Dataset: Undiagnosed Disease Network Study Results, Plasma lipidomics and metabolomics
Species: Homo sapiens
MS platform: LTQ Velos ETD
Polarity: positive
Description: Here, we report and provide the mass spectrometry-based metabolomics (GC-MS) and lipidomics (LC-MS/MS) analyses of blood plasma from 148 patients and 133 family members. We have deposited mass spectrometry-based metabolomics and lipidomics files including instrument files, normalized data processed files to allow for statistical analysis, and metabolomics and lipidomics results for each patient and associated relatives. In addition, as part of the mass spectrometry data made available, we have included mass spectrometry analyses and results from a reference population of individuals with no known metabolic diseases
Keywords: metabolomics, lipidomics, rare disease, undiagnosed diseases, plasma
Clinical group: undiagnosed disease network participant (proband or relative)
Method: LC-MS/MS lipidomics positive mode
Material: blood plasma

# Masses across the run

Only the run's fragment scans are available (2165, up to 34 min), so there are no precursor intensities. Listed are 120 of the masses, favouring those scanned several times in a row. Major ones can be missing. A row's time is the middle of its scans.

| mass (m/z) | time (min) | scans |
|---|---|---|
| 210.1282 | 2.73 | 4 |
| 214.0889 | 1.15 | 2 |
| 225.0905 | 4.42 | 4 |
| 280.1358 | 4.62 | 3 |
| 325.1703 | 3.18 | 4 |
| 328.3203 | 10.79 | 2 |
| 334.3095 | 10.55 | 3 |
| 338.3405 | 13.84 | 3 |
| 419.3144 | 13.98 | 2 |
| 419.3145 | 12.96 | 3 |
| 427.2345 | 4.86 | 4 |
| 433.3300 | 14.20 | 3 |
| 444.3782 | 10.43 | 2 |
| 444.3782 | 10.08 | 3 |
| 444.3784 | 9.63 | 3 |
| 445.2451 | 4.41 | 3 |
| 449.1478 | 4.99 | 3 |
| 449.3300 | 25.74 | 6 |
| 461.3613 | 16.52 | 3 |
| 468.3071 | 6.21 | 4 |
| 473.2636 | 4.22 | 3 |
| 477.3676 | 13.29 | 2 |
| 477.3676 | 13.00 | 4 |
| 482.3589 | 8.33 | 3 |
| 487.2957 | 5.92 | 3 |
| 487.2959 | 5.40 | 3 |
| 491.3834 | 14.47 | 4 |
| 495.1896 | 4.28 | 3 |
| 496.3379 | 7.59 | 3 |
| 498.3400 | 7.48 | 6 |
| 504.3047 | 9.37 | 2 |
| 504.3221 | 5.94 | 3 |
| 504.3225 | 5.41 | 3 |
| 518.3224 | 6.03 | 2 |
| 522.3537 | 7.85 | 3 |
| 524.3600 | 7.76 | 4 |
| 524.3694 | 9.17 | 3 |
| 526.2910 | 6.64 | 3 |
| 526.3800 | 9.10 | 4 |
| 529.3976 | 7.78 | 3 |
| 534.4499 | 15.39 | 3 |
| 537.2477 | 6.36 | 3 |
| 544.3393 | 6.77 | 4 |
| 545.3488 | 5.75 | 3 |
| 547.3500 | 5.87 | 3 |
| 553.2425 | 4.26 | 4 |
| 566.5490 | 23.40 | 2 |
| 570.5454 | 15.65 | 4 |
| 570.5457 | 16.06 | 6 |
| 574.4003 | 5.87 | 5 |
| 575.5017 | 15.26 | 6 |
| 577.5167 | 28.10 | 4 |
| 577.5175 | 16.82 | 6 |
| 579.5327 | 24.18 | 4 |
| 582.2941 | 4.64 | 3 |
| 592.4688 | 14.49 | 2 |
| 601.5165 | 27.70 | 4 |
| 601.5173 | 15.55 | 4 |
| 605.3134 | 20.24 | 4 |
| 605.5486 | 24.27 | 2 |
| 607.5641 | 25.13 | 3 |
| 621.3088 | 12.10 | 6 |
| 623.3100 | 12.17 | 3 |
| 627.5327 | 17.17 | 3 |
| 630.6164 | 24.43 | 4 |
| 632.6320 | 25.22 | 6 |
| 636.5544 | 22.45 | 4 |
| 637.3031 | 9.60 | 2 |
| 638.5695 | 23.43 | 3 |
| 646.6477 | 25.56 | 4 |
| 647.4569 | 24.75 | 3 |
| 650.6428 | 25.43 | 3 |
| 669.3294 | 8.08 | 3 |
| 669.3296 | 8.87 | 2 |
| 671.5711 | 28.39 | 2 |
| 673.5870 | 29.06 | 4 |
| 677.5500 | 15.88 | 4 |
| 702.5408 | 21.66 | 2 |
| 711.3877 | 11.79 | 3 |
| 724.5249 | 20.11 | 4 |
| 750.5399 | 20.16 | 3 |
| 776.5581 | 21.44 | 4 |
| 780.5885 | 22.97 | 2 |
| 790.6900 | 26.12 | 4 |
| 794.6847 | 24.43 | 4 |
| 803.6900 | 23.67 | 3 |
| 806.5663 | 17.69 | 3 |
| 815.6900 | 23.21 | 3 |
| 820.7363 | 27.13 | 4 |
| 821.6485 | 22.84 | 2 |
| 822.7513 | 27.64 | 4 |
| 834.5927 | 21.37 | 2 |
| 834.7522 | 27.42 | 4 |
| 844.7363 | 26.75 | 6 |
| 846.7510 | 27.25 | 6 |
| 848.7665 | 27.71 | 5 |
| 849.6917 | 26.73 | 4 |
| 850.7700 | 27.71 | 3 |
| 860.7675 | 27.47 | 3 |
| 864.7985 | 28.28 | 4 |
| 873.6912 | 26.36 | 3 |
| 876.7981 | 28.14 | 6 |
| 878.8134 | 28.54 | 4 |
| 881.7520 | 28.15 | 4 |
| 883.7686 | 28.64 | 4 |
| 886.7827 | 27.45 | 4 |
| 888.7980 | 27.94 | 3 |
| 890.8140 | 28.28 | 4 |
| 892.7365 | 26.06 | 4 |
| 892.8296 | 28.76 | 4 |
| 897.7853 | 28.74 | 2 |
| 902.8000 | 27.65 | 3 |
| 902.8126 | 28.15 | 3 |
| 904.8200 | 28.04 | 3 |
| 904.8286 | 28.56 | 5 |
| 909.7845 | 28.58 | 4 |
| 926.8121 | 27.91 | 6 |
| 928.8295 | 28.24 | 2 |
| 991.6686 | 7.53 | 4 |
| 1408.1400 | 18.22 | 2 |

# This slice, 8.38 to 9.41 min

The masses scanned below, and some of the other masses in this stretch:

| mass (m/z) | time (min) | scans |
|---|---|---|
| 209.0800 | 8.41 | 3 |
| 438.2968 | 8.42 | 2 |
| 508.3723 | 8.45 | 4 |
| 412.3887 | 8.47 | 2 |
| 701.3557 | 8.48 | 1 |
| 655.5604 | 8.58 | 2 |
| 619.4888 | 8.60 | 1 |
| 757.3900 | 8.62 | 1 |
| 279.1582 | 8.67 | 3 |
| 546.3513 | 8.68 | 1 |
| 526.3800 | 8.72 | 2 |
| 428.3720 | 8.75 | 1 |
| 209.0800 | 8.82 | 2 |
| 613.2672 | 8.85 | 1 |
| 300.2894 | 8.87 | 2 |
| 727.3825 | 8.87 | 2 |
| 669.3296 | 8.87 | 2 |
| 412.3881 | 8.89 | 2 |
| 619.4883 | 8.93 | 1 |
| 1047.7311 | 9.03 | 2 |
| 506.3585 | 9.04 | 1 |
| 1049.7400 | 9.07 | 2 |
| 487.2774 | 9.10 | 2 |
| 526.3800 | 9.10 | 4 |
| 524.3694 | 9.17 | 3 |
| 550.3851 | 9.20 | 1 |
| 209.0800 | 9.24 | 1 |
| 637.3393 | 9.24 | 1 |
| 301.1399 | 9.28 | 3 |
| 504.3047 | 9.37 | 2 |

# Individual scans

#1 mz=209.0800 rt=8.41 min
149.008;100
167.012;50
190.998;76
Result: Ion formula probably C11H13O4+. This scan alone may not settle the call. Much of the strong signal is not assigned to this ion.

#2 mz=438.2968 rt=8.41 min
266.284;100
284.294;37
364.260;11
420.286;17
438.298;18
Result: C21H44NO6P, seen as [M+H]+: LPE O-16:1.
Assigned peaks:
- m/z 266.284 C18H36N+ (loss of C3H9O6P)
- m/z 284.294 C18H38NO+ (loss of C3H7O5P)
- m/z 364.260 C18H39NO4P+ (loss of C3H6O2)
- m/z 420.286 C21H43NO5P+ (loss of H2O)
- m/z 438.298 C21H45NO6P+ precursor

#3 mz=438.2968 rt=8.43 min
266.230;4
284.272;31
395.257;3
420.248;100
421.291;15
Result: The ion is C21H45NO6P+. This scan alone may not settle the call. Much of the strong signal is not assigned to this ion.

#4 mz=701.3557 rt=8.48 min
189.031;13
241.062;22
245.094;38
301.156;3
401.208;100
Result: Ion formula probably C35H59O10P2+. Confidence 0.75.
Assigned peaks:
- m/z 189.031 C7H10O4P+
- m/z 241.062 C11H14O4P+
- m/z 245.094 C11H18O4P+
- m/z 401.208 C20H34O6P+

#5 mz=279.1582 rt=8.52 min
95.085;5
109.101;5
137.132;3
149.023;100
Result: [M+H]+ of C16H22O4; a weak lead is Dibutyl phthalate, CCCCOC(=O)c1ccccc1C(=O)OCCCC or something close to it. Confidence 0.52.
Assigned peaks:
- m/z 95.085 C7H11+ (loss of C9H12O4)
- m/z 109.101 C8H13+ (loss of C8H10O4)
- m/z 149.023 C8H5O3+ (loss of C8H18O)

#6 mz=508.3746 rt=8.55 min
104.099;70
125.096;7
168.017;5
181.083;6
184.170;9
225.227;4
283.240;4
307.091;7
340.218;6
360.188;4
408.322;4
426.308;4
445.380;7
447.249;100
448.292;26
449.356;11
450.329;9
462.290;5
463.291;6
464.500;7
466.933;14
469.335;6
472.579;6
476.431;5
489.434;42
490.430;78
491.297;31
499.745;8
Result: Ion formula probably C26H55NO6P+. This scan alone may not settle the call. Much of the strong signal is not assigned to this ion.

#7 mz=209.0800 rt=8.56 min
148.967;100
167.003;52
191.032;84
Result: Ion formula probably C11H13O4+. Much of the strong signal is not assigned to this ion.

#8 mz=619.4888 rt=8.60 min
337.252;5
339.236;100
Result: Ion formula probably C36H68NaO6+. This scan alone may not settle the call. Much of the strong signal is not assigned to this ion.

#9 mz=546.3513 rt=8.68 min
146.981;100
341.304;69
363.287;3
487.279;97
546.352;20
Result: Likely the lipid LPC 18:0 (C26H54NO7P, [M+Na]+). Confidence 0.74.
Assigned peaks:
- m/z 146.981 C2H5NaO4P+
- m/z 341.304 C21H41O3+
- m/z 487.279 C23H45NaO7P+ (loss of C3H9N)
- m/z 546.352 C26H54NNaO7P+ precursor

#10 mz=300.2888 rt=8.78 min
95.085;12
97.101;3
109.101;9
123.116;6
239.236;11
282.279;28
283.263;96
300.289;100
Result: [M+H]+ of C18H37NO2; probably Palmitoylethanolamide, CCCCCCCCCCCCCCCC(=O)NCCO or a near isomer. Confidence 0.75.
Assigned peaks:
- m/z 95.085 C7H11+
- m/z 109.101 C8H13+
- m/z 123.116 C9H15+
- m/z 239.236 C16H31O+ (loss of C2H7NO)
- m/z 282.279 C18H36NO+ (loss of H2O)
- m/z 283.263 C18H35O2+ (loss of NH3)
- m/z 300.289 C18H38NO2+ precursor

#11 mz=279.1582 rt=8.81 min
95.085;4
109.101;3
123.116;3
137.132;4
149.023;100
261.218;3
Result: [M+H]+ of C16H22O4; a weak lead is Dibutyl phthalate, CCCCOC(=O)c1ccccc1C(=O)OCCCC or something close to it. Confidence 0.51. Likely class: Benzene and substituted derivatives.
Assigned peaks:
- m/z 95.085 C7H11+ (loss of C9H12O4)
- m/z 149.023 C8H5O3+ (loss of C8H18O)

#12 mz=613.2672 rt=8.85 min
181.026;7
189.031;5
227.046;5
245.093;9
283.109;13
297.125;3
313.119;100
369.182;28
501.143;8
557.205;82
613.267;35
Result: Losses from the precursor: C4H8 to 557.205. Candidate ion formulas, none certain: C30H47O9P2+, score 0.31.

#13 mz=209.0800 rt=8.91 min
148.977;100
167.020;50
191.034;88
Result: Ion formula probably C11H13O4+. This scan alone may not settle the call. Much of the strong signal is not assigned to this ion.

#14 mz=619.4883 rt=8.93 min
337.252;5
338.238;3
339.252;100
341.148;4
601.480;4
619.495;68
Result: Candidate ion formulas, none certain: C36H68NaO6+, score 0.18.

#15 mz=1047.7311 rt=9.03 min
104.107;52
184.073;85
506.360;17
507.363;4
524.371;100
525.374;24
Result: The ion is C52H109N2O14P2+. Confidence 0.99.
Assigned peaks:
- m/z 104.107 C5H14NO+
- m/z 184.073 C5H15NO4P+

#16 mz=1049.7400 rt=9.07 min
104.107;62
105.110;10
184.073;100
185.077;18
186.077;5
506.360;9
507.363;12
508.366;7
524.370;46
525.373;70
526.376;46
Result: Ion formula probably C52H109N2O14P2+. What was isolated is the M+2 isotope of that ion.

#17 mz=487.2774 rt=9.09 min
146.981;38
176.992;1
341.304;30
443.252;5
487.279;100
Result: Ion C23H45NaO7P+, likely [M+Na]+ of C23H45O7P; structure open. Confidence 0.90.
Assigned peaks:
- m/z 146.981 C2H5NaO4P+
- m/z 341.304 C21H41O3+ (loss of C2H4NaO4P)
- m/z 443.252 C21H41NaO6P+ (loss of C2H4O)
- m/z 487.279 C23H45NaO7P+ precursor
Structure candidates for C23H45O7P [M+Na]+, most likely first:
- CCCCCCCCCCCCCCCCCC(=O)OCC(O)COP1(=O)OCCO1 (in silico) 19%
- other 81%

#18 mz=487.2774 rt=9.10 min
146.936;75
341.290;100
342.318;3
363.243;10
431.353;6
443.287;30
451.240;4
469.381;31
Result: Ion formula probably C23H45NaO7P+. This scan alone may not settle the call.

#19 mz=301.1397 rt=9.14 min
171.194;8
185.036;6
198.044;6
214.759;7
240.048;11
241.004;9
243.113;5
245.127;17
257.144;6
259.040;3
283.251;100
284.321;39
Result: The ion is C16H22NaO4+. Another ion of the same compound would help confirm this.

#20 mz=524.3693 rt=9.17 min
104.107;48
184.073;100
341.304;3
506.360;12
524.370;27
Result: LPC 18:0, C26H54NO7P, [M+H]+; lysophosphatidylcholine by its class-specific fragments.
Assigned peaks:
- m/z 104.107 C5H14NO+
- m/z 184.073 C5H15NO4P+
- m/z 506.360 C26H53NO6P+ (loss of H2O)
- m/z 524.370 C26H55NO7P+ precursor

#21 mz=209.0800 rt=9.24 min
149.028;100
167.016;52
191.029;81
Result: Ion formula probably C11H13O4+. Much of the strong signal is not assigned to this ion.

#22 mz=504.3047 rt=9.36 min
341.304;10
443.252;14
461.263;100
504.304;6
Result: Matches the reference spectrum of LPE 18:0: C23H48NO7P, ion [M+Na]+.
Assigned peaks:
- m/z 341.304 C21H41O3+ (loss of C2H7NNaO4P)
- m/z 443.252 C21H41NaO6P+ (loss of C2H7NO)
- m/z 461.263 C21H43NaO7P+ (loss of C2H5N)
- m/z 504.304 C23H48NNaO7P+ precursor

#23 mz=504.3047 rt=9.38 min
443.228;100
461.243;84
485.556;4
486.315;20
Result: The ion is C23H48NNaO7P+. This scan alone may not settle the call. Much of the strong signal is not assigned to this ion.

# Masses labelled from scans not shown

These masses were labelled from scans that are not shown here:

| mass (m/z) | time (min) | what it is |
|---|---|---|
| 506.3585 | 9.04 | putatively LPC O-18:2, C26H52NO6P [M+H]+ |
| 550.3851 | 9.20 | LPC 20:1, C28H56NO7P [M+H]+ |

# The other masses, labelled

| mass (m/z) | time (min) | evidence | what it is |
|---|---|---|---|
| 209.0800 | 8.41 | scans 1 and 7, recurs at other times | tentatively C11H13O4+ (the spectrum may be mixed) (perhaps background, or a peak's tail) |
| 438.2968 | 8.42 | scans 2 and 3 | putatively LPE O-16:1, C21H44NO6P [M+H]+ |
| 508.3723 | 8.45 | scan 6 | tentatively C26H55NO6P+ (the spectrum may be mixed) |
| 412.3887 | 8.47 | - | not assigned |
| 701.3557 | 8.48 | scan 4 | tentatively C35H59O10P2+ |
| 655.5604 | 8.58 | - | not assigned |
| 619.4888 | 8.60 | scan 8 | tentatively C36H68NaO6+ (the spectrum may be mixed) |
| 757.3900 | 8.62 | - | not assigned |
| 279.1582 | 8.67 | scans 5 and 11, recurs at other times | tentatively Dibutyl phthalate or an isomer, C16H22O4 [M+H]+, usually a lab contaminant (perhaps background, or a peak's tail) |
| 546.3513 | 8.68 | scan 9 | likely LPC 18:0, C26H54NO7P [M+Na]+ |
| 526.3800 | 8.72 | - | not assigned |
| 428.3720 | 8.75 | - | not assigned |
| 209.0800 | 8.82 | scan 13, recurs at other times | tentatively C11H13O4+ (the spectrum may be mixed) (perhaps background, or a peak's tail) |
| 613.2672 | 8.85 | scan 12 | not assigned |
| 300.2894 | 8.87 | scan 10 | likely Palmitoylethanolamide or an isomer, C18H37NO2 [M+H]+ |
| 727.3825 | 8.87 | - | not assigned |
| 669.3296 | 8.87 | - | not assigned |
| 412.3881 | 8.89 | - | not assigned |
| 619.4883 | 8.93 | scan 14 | not assigned |
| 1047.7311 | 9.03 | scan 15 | C52H109N2O14P2+ |
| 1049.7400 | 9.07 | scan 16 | perhaps an isotope peak of C52H109N2O14P2+ |
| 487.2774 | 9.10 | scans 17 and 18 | probably C23H45O7P [M+Na]+ |
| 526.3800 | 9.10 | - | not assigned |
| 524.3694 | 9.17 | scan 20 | LPC 18:0, C26H54NO7P [M+H]+ |
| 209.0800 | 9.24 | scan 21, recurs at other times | tentatively C11H13O4+ (the spectrum may be mixed) (perhaps background, or a peak's tail) |
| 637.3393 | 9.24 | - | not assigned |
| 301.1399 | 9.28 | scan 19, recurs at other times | probably C16H22NaO4+ (perhaps background, or a peak's tail) |
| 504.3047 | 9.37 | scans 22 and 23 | putatively LPE 18:0, C23H48NO7P [M+Na]+ |